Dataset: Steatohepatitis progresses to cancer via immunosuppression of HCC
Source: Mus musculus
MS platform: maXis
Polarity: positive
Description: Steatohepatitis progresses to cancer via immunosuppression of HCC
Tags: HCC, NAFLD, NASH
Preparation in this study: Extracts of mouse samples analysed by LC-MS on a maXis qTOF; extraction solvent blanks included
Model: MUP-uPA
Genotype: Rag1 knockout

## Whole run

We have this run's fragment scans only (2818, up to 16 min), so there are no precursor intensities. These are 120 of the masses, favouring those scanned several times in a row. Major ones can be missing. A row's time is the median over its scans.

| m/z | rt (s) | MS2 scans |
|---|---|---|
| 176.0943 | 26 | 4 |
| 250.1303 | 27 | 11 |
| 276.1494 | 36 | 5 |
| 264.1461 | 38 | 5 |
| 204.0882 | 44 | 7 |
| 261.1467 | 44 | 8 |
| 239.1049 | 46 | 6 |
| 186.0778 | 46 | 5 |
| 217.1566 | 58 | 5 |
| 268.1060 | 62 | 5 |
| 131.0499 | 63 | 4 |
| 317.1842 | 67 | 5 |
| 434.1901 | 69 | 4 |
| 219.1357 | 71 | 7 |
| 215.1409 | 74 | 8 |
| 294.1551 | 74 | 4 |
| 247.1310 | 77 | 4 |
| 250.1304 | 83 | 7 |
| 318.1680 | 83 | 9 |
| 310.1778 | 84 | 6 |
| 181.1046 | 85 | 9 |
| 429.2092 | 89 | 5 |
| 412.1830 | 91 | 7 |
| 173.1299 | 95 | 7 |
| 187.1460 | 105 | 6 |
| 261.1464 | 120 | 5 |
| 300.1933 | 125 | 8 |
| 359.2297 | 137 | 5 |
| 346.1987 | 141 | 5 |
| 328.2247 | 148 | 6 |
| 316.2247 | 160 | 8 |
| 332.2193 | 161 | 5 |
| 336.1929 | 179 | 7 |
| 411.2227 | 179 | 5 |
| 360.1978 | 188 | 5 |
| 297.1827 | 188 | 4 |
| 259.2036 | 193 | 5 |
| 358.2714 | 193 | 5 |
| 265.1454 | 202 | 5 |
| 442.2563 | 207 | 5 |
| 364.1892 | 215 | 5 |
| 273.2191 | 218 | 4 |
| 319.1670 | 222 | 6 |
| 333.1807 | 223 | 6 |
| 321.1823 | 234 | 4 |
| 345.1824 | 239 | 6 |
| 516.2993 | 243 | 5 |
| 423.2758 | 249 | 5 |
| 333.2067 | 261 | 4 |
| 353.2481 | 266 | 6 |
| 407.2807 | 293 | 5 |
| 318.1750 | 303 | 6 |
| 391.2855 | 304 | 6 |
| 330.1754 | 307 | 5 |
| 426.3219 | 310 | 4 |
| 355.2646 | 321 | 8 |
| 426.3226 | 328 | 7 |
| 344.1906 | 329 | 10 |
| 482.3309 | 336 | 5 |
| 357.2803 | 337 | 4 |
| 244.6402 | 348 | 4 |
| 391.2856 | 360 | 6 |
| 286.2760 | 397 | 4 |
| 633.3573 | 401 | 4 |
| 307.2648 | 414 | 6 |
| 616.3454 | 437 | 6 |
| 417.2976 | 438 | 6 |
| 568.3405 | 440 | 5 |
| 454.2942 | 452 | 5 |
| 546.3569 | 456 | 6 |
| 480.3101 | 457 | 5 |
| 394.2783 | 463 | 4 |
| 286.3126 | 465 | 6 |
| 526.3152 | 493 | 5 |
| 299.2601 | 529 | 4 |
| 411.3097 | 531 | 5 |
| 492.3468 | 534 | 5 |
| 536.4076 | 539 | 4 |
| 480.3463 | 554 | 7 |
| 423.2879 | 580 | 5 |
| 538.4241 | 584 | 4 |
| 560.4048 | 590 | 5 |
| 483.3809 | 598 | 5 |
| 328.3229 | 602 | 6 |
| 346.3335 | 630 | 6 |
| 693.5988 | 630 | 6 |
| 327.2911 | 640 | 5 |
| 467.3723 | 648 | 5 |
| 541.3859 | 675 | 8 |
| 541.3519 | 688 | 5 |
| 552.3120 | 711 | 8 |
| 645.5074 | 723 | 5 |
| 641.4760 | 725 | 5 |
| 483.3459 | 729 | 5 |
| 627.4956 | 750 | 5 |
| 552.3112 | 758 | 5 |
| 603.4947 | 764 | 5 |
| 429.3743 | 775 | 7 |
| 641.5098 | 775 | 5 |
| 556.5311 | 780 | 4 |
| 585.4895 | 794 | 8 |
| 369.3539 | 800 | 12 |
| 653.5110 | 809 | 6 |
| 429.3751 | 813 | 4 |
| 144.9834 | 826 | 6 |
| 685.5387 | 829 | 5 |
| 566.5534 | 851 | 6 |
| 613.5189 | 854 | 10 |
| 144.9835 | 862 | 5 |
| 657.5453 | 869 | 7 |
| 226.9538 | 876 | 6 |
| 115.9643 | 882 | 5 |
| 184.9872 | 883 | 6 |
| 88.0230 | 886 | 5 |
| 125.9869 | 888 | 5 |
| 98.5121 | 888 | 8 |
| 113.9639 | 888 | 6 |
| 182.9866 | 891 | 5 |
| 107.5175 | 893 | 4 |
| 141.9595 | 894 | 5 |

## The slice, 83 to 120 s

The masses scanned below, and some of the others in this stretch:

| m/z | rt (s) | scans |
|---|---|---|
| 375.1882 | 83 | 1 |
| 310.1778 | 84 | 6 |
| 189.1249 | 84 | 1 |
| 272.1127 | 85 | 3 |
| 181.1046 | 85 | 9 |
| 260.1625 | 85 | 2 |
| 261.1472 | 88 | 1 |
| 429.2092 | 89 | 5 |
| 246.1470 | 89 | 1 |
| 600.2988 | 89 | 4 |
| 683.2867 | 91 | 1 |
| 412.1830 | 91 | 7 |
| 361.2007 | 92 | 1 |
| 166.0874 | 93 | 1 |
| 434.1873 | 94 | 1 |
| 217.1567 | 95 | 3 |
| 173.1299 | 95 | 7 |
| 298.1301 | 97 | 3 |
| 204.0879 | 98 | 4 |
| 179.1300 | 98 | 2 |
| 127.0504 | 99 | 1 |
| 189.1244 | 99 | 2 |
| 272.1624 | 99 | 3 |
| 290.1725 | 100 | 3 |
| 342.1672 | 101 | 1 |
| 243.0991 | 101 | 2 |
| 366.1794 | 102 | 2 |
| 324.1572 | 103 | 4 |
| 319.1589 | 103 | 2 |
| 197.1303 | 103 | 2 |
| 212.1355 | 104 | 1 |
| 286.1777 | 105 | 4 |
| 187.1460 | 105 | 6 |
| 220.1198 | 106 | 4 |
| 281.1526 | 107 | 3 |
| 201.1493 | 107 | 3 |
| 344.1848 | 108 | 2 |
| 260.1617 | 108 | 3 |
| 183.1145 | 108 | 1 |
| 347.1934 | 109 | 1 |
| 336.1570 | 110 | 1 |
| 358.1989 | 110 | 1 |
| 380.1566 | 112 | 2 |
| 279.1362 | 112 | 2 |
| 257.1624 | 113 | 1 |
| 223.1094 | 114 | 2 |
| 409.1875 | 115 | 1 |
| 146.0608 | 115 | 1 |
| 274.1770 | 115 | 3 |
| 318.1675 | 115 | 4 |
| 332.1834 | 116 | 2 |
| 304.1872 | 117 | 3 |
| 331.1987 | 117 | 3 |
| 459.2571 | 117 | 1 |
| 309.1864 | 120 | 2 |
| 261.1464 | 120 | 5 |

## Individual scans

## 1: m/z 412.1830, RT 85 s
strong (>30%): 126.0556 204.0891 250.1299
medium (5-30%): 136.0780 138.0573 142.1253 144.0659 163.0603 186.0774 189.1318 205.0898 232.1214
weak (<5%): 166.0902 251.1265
C16H30NO11+; most likely C16H29NO11 as [M+H]+. No structure assigned. Confidence 0.96. Class: Organooxygen compounds.
Fragment ions:
  126.0556 C6H8NO2+
  136.0780 C8H10NO+
  138.0573 C7H8NO2+
  144.0659 C6H10NO3+
  163.0603 C6H11O5+
  186.0774 C8H12NO4+
  204.0891 C8H14NO5+
  232.1214 C10H18NO5+
  250.1299 C10H20NO6+
  251.1265 C14H19O4+
Ranked candidates for C16H29NO11 [M+H]+:
  CCOC1OC(CO)C(O)C(OC2OC(CO)C(O)C(O)C2O)C1NC(C)=O (in silico): 0.16
  CCOC1OC(CO)C(O)C(OC2OC(CO)C(O)C(O)C2NC(C)=O)C1O: 0.03
  none of these: 0.81

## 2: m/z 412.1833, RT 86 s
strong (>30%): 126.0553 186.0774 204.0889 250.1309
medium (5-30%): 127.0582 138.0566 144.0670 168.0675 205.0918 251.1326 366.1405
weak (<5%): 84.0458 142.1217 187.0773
C16H30NO11+; most likely C16H29NO11 as [M+H]+. No structure assigned. Confidence 0.98. Class: Organooxygen compounds.
Fragment ions:
  84.0458 C4H6NO+
  126.0553 C6H8NO2+
  138.0566 C7H8NO2+
  142.1217 C8H16NO+
  144.0670 C6H10NO3+
  168.0675 C8H10NO3+
  186.0774 C8H12NO4+
  187.0773 C12H11O2+
  204.0889 C8H14NO5+
  250.1309 C10H20NO6+
  366.1405 C14H24NO10+
Ranked candidates for C16H29NO11 [M+H]+:
  CCOC1OC(CO)C(O)C(OC2OC(CO)C(O)C(O)C2O)C1NC(C)=O (in silico): 0.16
  CCOC1OC(CO)C(O)C(OC2OC(CO)C(O)C(O)C2NC(C)=O)C1O: 0.03
  none of these: 0.81

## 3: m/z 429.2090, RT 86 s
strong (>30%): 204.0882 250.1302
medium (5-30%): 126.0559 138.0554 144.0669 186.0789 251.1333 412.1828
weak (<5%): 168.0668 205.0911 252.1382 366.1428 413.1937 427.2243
Elutes with scan 1, and together they fit one molecule, C16H29NO11, as [M+H]+ there and [M+NH4]+ here. That would make the ion C16H33N2O11+.
Fragment ions:
  126.0559 C6H8NO2+
  138.0554 C7H8NO2+
  144.0669 C6H10NO3+
  204.0882 C8H14NO5+
  250.1302 C10H20NO6+
  366.1428 C14H24NO10+
  412.1828 C16H30NO11+
Ranked candidates for C16H29NO11 [M+NH4]+:
  CCOC1OC(CO)C(O)C(OC2OC(CO)C(O)C(O)C2O)C1NC(C)=O (in silico): 0.19
  none of these: 0.81

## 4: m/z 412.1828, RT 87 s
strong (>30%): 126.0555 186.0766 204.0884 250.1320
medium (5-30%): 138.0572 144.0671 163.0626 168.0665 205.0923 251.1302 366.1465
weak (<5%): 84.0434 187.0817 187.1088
C16H30NO11+; most likely C16H29NO11 as [M+H]+. No structure assigned. Confidence 0.98. Class: Organooxygen compounds.
Fragment ions:
  84.0434 C4H6NO+
  126.0555 C6H8NO2+
  138.0572 C7H8NO2+
  144.0671 C6H10NO3+
  163.0626 C6H11O5+
  168.0665 C8H10NO3+
  186.0766 C8H12NO4+
  204.0884 C8H14NO5+
  250.1320 C10H20NO6+
  251.1302 C14H19O4+
Ranked candidates for C16H29NO11 [M+H]+:
  CCOC1OC(CO)C(O)C(OC2OC(CO)C(O)C(O)C2O)C1NC(C)=O (in silico): 0.16
  CCOC1OC(CO)C(O)C(OC2OC(CO)C(O)C(O)C2NC(C)=O)C1O: 0.03
  none of these: 0.81

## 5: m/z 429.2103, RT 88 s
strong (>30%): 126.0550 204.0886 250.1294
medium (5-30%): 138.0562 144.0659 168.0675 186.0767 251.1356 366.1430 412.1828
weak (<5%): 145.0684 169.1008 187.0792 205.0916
Comes out with scan 1, and the two masses fit one molecule, C16H29NO11, as [M+H]+ there and [M+NH4]+ here. That would make the ion C16H33N2O11+.
Fragment ions:
  126.0550 C6H8NO2+
  138.0562 C7H8NO2+
  144.0659 C6H10NO3+
  168.0675 C8H10NO3+
  186.0767 C8H12NO4+
  204.0886 C8H14NO5+
  250.1294 C10H20NO6+
  366.1430 C14H24NO10+
  412.1828 C16H30NO11+
Ranked candidates for C16H29NO11 [M+NH4]+:
  CCOC1OC(CO)C(O)C(OC2OC(CO)C(O)C(O)C2O)C1NC(C)=O (in silico): 0.19
  none of these: 0.81

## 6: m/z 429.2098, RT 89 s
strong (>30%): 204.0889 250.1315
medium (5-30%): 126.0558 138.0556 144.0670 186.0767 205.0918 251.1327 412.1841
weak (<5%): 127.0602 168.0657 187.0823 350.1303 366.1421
Appears at about the same time as scan 1, and the two masses fit one molecule, C16H29NO11, as [M+H]+ there and [M+NH4]+ here. That would make the ion C16H33N2O11+.
Fragment ions:
  126.0558 C6H8NO2+
  138.0556 C7H8NO2+
  144.0670 C6H10NO3+
  168.0657 C8H10NO3+
  186.0767 C8H12NO4+
  204.0889 C8H14NO5+
  250.1315 C10H20NO6+
  412.1841 C16H30NO11+
Ranked candidates for C16H29NO11 [M+NH4]+:
  CCOC1OC(CO)C(O)C(OC2OC(CO)C(O)C(O)C2O)C1NC(C)=O (in silico): 0.19
  none of these: 0.81

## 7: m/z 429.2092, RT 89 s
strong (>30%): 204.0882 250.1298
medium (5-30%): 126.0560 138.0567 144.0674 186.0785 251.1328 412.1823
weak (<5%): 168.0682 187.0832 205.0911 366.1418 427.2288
Comes out with scan 1, and together they fit one molecule, C16H29NO11, as [M+H]+ there and [M+NH4]+ here. So this ion is probably C16H33N2O11+.
Fragment ions:
  126.0560 C6H8NO2+
  138.0567 C7H8NO2+
  144.0674 C6H10NO3+
  186.0785 C8H12NO4+
  204.0882 C8H14NO5+
  250.1298 C10H20NO6+
  366.1418 C14H24NO10+
  412.1823 C16H30NO11+
Ranked candidates for C16H29NO11 [M+NH4]+:
  CCOC1OC(CO)C(O)C(OC2OC(CO)C(O)C(O)C2O)C1NC(C)=O (in silico): 0.19
  none of these: 0.81

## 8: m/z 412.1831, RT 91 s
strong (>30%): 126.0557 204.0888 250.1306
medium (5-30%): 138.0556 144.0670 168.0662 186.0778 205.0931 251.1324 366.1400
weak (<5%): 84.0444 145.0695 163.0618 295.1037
C16H30NO11+; most likely C16H29NO11 as [M+H]+. No structure assigned. Confidence 0.99. Class: Organooxygen compounds.
Fragment ions:
  126.0557 C6H8NO2+
  138.0556 C7H8NO2+
  144.0670 C6H10NO3+
  168.0662 C8H10NO3+
  186.0778 C8H12NO4+
  204.0888 C8H14NO5+
  250.1306 C10H20NO6+
  366.1400 C14H24NO10+
Ranked candidates for C16H29NO11 [M+H]+:
  CCOC1OC(CO)C(O)C(OC2OC(CO)C(O)C(O)C2O)C1NC(C)=O (in silico): 0.16
  CCOC1OC(CO)C(O)C(OC2OC(CO)C(O)C(O)C2NC(C)=O)C1O: 0.03
  none of these: 0.81

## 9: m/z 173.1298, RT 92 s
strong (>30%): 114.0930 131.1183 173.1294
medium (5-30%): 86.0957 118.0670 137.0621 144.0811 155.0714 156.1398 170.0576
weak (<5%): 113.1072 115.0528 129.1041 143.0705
C8H17N2O2+; most likely C8H16N2O2 as [M+H]+. No structure assigned. Confidence 0.90.
Fragment ions:
  86.0957 C5H12N+
  113.1072 C6H13N2+
  114.0930 C6H12NO+
  129.1041 C6H13N2O+
  131.1183 C6H15N2O+
  173.1294 C8H17N2O2+ precursor

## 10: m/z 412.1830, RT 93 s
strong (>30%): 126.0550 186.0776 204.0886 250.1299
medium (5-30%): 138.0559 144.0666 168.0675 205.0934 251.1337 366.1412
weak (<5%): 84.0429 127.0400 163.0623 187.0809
C16H30NO11+; most likely C16H29NO11 as [M+H]+. No structure assigned. Confidence 0.99. Class: Organooxygen compounds.
Fragment ions:
  126.0550 C6H8NO2+
  138.0559 C7H8NO2+
  144.0666 C6H10NO3+
  168.0675 C8H10NO3+
  186.0776 C8H12NO4+
  204.0886 C8H14NO5+
  250.1299 C10H20NO6+
  366.1412 C14H24NO10+
Ranked candidates for C16H29NO11 [M+H]+:
  CCOC1OC(CO)C(O)C(OC2OC(CO)C(O)C(O)C2O)C1NC(C)=O (in silico): 0.16
  CCOC1OC(CO)C(O)C(OC2OC(CO)C(O)C(O)C2NC(C)=O)C1O: 0.03
  none of these: 0.81

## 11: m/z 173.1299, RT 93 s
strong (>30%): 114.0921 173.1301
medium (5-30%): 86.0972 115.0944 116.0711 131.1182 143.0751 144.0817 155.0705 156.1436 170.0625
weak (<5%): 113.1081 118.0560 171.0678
C8H17N2O2+; most likely C8H16N2O2 as [M+H]+. No structure assigned. Confidence 0.91.
Fragment ions:
  86.0972 C5H12N+
  113.1081 C6H13N2+
  114.0921 C6H12NO+
  116.0711 C5H10NO2+
  131.1182 C6H15N2O+
  173.1301 C8H17N2O2+ precursor

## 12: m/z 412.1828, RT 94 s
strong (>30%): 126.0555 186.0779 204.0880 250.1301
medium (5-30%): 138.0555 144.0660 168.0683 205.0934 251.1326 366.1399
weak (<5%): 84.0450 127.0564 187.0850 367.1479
C16H30NO11+; most likely C16H29NO11 as [M+H]+. No structure assigned. Confidence 0.99. Class: Organooxygen compounds.
Fragment ions:
  126.0555 C6H8NO2+
  138.0555 C7H8NO2+
  144.0660 C6H10NO3+
  186.0779 C8H12NO4+
  204.0880 C8H14NO5+
  250.1301 C10H20NO6+
  366.1399 C14H24NO10+
Ranked candidates for C16H29NO11 [M+H]+:
  CCOC1OC(CO)C(O)C(OC2OC(CO)C(O)C(O)C2O)C1NC(C)=O (in silico): 0.16
  CCOC1OC(CO)C(O)C(OC2OC(CO)C(O)C(O)C2NC(C)=O)C1O: 0.03
  none of these: 0.81

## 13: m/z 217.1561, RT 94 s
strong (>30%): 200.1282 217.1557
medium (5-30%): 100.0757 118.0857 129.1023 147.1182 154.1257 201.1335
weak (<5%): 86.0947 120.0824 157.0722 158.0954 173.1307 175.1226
C10H21N2O3+; most likely C10H20N2O3 as [M+H]+. No structure assigned. Confidence 0.96. Class: Carboxylic acids and derivatives.
Fragment ions:
  100.0757 C5H10NO+
  118.0857 C5H12NO2+
  120.0824 C8H10N+
  129.1023 C6H13N2O+
  173.1307 C8H17N2O2+
  200.1282 C10H18NO3+
  217.1557 C10H21N2O3+ precursor
Ranked candidates for C10H20N2O3 [M+H]+:
  2-(5-aminopentanoylamino)-3-methylbutanoic acid, CC(C)C(NC(=O)CCCCN)C(=O)O: 0.34
  none of these: 0.66

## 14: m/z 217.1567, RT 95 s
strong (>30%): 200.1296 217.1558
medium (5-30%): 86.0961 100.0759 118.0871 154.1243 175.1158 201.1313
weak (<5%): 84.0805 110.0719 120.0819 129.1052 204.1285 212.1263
C10H21N2O3+; most likely C10H20N2O3 as [M+H]+. No structure assigned. Confidence 0.97. Class: Carboxylic acids and derivatives.
Fragment ions:
  84.0805 C5H10N+
  86.0961 C5H12N+
  100.0759 C5H10NO+
  118.0871 C5H12NO2+
  120.0819 C8H10N+
  154.1243 C9H16NO+
  200.1296 C10H18NO3+
  217.1558 C10H21N2O3+ precursor
Ranked candidates for C10H20N2O3 [M+H]+:
  2-(5-aminopentanoylamino)-3-methylbutanoic acid, CC(C)C(NC(=O)CCCCN)C(=O)O: 0.34
  none of these: 0.66

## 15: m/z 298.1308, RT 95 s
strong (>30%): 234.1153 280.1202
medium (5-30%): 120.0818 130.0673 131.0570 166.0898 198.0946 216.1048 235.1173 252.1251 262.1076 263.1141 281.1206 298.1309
C14H20NO6+; most likely C14H19NO6 as [M+H]+. No structure assigned. Confidence 0.95. Class: Carboxylic acids and derivatives.
Fragment ions:
  120.0818 C8H10N+
  130.0673 C9H8N+
  216.1048 C13H14NO2+
  234.1153 C13H16NO3+
  252.1251 C13H18NO4+
  262.1076 C14H16NO4+
  280.1202 C14H18NO5+
  298.1309 C14H20NO6+ precursor
Ranked candidates for C14H19NO6 [M+H]+:
  O=C(O)C(Cc1ccccc1)NCC1(O)OCC(O)C1O: 0.24
  O=C(O)C(Cc1ccccc1)NCC(=O)C(O)C(O)CO: 0.19
  none of these: 0.57

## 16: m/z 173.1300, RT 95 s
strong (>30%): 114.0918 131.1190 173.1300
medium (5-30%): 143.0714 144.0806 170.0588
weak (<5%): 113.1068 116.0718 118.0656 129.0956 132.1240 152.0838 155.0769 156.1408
C8H17N2O2+; most likely C8H16N2O2 as [M+H]+. No structure assigned. Confidence 0.96.
Fragment ions:
  113.1068 C6H13N2+
  114.0918 C6H12NO+
  116.0718 C5H10NO2+
  131.1190 C6H15N2O+
  173.1300 C8H17N2O2+ precursor

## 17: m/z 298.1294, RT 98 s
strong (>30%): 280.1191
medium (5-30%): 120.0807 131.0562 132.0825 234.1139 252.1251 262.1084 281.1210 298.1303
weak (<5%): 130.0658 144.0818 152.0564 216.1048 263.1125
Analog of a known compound (O=CC(NC(Cc1ccccc1)C(=O)O)C(O)C(O)C(O)CO); mass difference -30.0106, -CH2O. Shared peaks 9, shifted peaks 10. Formula C14H19NO6, [M+H]+. Treat the relationship as a lead only.
Fragment ions:
  120.0807 C8H10N+
  130.0658 C9H8N+
  132.0825 C9H10N+
  144.0818 C10H10N+
  216.1048 C13H14NO2+
  234.1139 C13H16NO3+
  252.1251 C13H18NO4+
  262.1084 C14H16NO4+
  280.1191 C14H18NO5+
  298.1303 C14H20NO6+ precursor

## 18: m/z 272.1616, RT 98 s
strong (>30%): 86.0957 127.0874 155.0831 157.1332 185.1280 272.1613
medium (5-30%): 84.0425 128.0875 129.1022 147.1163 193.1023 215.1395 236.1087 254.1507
Ion formula probably C12H22N3O4+. Confidence 0.55.
Fragment ions:
  86.0957 C5H12N+
  127.0874 C6H11N2O+
  129.1022 C6H13N2O+
  147.1163 C11H15+
  155.0831 C7H11N2O2+
  157.1332 C8H17N2O+
  185.1280 C9H17N2O2+
  215.1395 C10H19N2O3+
  254.1507 C12H20N3O3+
  272.1613 C12H22N3O4+ precursor

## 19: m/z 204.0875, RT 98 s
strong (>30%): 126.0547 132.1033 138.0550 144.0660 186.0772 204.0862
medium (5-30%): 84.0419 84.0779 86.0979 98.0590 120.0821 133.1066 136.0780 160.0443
Ion formula C8H14NO5+; adduct and structure open. Confidence 1.00. Class: Organooxygen compounds.
Fragment ions:
  86.0979 C5H12N+
  98.0590 C5H8NO+
  126.0547 C6H8NO2+
  132.1033 C6H14NO2+
  138.0550 C7H8NO2+
  144.0660 C6H10NO3+
  186.0772 C8H12NO4+
  204.0862 C8H14NO5+ precursor

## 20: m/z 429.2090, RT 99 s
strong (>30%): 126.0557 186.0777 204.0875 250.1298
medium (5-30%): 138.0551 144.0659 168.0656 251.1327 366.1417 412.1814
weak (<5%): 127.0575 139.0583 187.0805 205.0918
This mass peaks at the same time as that of scan 1, and the two masses fit one molecule, C16H29NO11, as [M+H]+ there and [M+NH4]+ here. The ion is then C16H33N2O11+.
Fragment ions:
  126.0557 C6H8NO2+
  138.0551 C7H8NO2+
  144.0659 C6H10NO3+
  168.0656 C8H10NO3+
  186.0777 C8H12NO4+
  204.0875 C8H14NO5+
  250.1298 C10H20NO6+
  366.1417 C14H24NO10+
  412.1814 C16H30NO11+
Ranked candidates for C16H29NO11 [M+NH4]+:
  CCOC1OC(CO)C(O)C(OC2OC(CO)C(O)C(O)C2O)C1NC(C)=O (in silico): 0.19
  none of these: 0.81

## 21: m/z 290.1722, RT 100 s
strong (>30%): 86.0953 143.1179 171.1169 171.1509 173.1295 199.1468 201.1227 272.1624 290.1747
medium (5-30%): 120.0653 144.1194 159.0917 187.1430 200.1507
C12H24N3O5+; most likely C12H23N3O5 as [M+H]+. No structure assigned. Confidence 0.93.
Fragment ions:
  86.0953 C5H12N+
  120.0653 C4H10NO3+
  143.1179 C7H15N2O+
  159.0917 C10H11N2+
  171.1509 C9H19N2O+
  173.1295 C8H17N2O2+
  187.1430 C9H19N2O2+
  199.1468 C10H19N2O2+
  201.1227 C9H17N2O3+
  272.1624 C12H22N3O4+
  290.1747 C12H24N3O5+ precursor

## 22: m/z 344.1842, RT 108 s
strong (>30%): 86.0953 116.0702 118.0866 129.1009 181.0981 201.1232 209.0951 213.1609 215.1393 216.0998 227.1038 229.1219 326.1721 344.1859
C15H26N3O6+; most likely C15H25N3O6 as [M+H]+. No structure assigned. Confidence 0.94.
Fragment ions:
  86.0953 C5H12N+
  116.0702 C5H10NO2+
  118.0866 C5H12NO2+
  181.0981 C9H13N2O2+
  201.1232 C9H17N2O3+
  213.1609 C11H21N2O2+
  215.1393 C10H19N2O3+
  216.0998 C8H14N3O4+
  227.1038 C10H15N2O4+
  326.1721 C15H24N3O5+
  344.1859 C15H26N3O6+ precursor
Ranked candidates for C15H25N3O6 [M+H]+:
  Glu-Val-Pro, CC(C)C(NC(=O)C(N)CCC(=O)O)C(=O)N1CCCC1C(=O)O: 0.19
  none of these: 0.81

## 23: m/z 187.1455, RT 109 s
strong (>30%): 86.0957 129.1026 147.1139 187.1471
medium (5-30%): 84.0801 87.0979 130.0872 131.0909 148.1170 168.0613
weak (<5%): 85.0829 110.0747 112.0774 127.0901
Ion formula C9H19N2O2+; adduct and structure open. Confidence 0.97.
Fragment ions:
  84.0801 C5H10N+
  86.0957 C5H12N+
  112.0774 C6H10NO+
  129.1026 C6H13N2O+
  130.0872 C6H12NO2+
  147.1139 C6H15N2O2+
  187.1471 C9H19N2O2+ precursor

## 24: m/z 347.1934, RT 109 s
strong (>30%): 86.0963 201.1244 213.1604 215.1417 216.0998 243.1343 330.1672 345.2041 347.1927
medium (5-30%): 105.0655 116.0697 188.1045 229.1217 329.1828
C14H27N4O6+; most likely C14H26N4O6 as [M+H]+. No structure assigned. Confidence 0.94.
Fragment ions:
  86.0963 C5H12N+
  105.0655 C3H9N2O2+
  188.1045 C7H14N3O3+
  201.1244 C9H17N2O3+
  213.1604 C11H21N2O2+
  215.1417 C10H19N2O3+
  216.0998 C8H14N3O4+
  243.1343 C11H19N2O4+
  329.1828 C14H25N4O5+
  330.1672 C14H24N3O6+
  347.1927 C14H27N4O6+ precursor

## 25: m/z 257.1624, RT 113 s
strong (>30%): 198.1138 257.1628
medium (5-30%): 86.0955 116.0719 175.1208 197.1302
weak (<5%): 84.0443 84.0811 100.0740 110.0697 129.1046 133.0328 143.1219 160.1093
C11H21N4O3+; most likely C11H20N4O3 as [M+H]+. No structure assigned. Confidence 0.90. Class: Carboxylic acids and derivatives.
Fragment ions:
  84.0443 C4H6NO+
  84.0811 C5H10N+
  86.0955 C5H12N+
  116.0719 C5H10NO2+
  129.1046 C6H13N2O+
  160.1093 C6H14N3O2+
  175.1208 C6H15N4O2+
  197.1302 C10H17N2O2+
  198.1138 C10H16NO3+
  257.1628 C11H21N4O3+ precursor
Ranked candidates for C11H20N4O3 [M+H]+:
  N=C(N)NCCCCC(=O)N1CCCC1C(=O)O (in silico): 0.12
  none of these: 0.88

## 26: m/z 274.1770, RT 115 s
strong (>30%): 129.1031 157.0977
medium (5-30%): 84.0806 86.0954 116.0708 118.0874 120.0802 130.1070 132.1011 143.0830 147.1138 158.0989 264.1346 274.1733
C12H24N3O4+; most likely C12H23N3O4 as [M+H]+. No structure assigned. Confidence 0.98.
Fragment ions:
  84.0806 C5H10N+
  86.0954 C5H12N+
  116.0708 C5H10NO2+
  118.0874 C5H12NO2+
  120.0802 C8H10N+
  129.1031 C6H13N2O+
  132.1011 C6H14NO2+
  143.0830 C6H11N2O2+
  147.1138 C6H15N2O2+
  157.0977 C7H13N2O2+

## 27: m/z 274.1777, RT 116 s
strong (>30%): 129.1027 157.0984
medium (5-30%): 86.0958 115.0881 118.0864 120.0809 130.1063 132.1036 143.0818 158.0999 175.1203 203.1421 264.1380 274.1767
C12H24N3O4+; most likely C12H23N3O4 as [M+H]+. No structure assigned. Confidence 0.99.
Fragment ions:
  86.0958 C5H12N+
  115.0881 C5H11N2O+
  118.0864 C5H12NO2+
  120.0809 C8H10N+
  129.1027 C6H13N2O+
  132.1036 C6H14NO2+
  143.0818 C6H11N2O2+
  157.0984 C7H13N2O2+
  274.1767 C12H24N3O4+ precursor

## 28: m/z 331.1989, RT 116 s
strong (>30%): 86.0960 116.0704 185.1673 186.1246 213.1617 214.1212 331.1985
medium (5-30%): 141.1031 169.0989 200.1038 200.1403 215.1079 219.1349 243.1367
C14H27N4O5+; most likely C14H26N4O5 as [M+H]+. No structure assigned. Confidence 0.95.
Fragment ions:
  86.0960 C5H12N+
  116.0704 C5H10NO2+
  141.1031 C7H13N2O+
  169.0989 C8H13N2O2+
  185.1673 C10H21N2O+
  186.1246 C8H16N3O2+
  200.1038 C8H14N3O3+
  200.1403 C9H18N3O2+
  213.1617 C11H21N2O2+
  219.1349 C9H19N2O4+
  243.1367 C11H19N2O4+
  331.1985 C14H27N4O5+ precursor

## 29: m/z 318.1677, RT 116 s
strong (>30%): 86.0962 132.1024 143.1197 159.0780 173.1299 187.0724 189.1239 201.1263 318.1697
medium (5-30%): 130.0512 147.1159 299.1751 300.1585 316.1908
C13H24N3O6+; most likely C13H23N3O6 as [M+H]+. No structure assigned. Confidence 0.95.
Fragment ions:
  86.0962 C5H12N+
  130.0512 C5H8NO3+
  132.1024 C6H14NO2+
  143.1197 C7H15N2O+
  147.1159 C11H15+
  159.0780 C6H11N2O3+
  173.1299 C8H17N2O2+
  187.0724 C7H11N2O4+
  189.1239 C8H17N2O3+
  300.1585 C13H22N3O5+
  318.1697 C13H24N3O6+ precursor

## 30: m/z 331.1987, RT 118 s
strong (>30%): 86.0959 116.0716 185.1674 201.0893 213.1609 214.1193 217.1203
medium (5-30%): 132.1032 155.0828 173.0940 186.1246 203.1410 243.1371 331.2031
C14H27N4O5+; most likely C14H26N4O5 as [M+H]+. No structure assigned. Confidence 0.97.
Fragment ions:
  86.0959 C5H12N+
  116.0716 C5H10NO2+
  132.1032 C6H14NO2+
  155.0828 C7H11N2O2+
  173.0940 C7H13N2O3+
  185.1674 C10H21N2O+
  186.1246 C8H16N3O2+
  201.0893 C8H13N2O4+
  203.1410 C9H19N2O3+
  213.1609 C11H21N2O2+
  214.1193 C9H16N3O3+
  217.1203 C9H17N2O4+
  331.2031 C14H27N4O5+ precursor

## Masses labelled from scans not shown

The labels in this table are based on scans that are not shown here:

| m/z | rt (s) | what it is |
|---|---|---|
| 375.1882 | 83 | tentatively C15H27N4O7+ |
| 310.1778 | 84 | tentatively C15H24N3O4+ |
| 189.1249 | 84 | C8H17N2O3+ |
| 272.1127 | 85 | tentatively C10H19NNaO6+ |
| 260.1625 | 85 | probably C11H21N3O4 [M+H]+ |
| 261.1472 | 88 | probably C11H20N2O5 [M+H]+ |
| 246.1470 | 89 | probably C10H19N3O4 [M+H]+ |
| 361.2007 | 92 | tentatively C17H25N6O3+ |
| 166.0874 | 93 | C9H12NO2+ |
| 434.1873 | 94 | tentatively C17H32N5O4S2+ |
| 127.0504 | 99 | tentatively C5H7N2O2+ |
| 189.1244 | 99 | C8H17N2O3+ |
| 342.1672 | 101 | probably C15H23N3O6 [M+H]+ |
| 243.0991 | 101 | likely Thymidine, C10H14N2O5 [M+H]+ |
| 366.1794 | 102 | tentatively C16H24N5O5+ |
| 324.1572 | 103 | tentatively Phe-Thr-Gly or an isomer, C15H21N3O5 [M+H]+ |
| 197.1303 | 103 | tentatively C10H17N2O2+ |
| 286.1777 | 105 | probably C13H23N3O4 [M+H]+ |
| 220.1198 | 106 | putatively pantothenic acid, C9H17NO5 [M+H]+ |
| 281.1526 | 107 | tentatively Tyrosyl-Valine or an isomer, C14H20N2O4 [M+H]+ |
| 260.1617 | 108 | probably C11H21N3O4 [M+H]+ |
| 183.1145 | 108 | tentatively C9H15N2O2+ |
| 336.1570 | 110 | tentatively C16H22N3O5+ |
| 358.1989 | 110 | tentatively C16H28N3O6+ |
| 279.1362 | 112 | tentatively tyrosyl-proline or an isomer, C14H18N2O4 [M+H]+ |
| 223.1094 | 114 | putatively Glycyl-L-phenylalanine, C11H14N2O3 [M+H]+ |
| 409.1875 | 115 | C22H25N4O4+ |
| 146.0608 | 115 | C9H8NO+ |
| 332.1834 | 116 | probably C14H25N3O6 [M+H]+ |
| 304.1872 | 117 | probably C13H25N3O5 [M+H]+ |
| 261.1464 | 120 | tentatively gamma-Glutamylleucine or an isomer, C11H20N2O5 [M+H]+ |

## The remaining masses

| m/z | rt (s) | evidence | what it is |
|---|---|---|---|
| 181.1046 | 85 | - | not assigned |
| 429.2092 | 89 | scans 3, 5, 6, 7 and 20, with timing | probably [M+NH4]+ of the molecule that gives 412.1830 (C16H29NO11) |
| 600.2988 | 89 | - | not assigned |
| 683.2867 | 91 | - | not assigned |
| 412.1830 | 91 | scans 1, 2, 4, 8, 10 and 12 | probably C16H29NO11 [M+H]+ |
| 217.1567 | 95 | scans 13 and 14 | probably C10H20N2O3 [M+H]+ |
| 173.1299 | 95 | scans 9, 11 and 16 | probably C8H16N2O2 [M+H]+ |
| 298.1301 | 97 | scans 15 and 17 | probably C14H19NO6 [M+H]+ |
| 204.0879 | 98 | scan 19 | C8H14NO5+ |
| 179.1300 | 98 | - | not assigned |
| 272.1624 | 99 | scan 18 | tentatively C12H22N3O4+ |
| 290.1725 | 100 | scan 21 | probably C12H23N3O5 [M+H]+ |
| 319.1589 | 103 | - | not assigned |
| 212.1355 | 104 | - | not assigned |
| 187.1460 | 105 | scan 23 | C9H19N2O2+ |
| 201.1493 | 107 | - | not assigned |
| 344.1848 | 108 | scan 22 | probably C15H25N3O6 [M+H]+ |
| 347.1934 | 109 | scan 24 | probably C14H26N4O6 [M+H]+ |
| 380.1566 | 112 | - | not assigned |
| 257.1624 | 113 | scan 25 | probably C11H20N4O3 [M+H]+ |
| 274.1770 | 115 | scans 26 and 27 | probably C12H23N3O4 [M+H]+ |
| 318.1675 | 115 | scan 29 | probably C13H23N3O6 [M+H]+ |
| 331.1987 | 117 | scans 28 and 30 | probably C14H26N4O5 [M+H]+ |
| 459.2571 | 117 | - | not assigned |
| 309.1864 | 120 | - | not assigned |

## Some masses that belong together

- At 91 s, 2 masses probably come from one molecule, C16H29NO11: 412.1830 [M+H]+ and 429.2092 [M+NH4]+.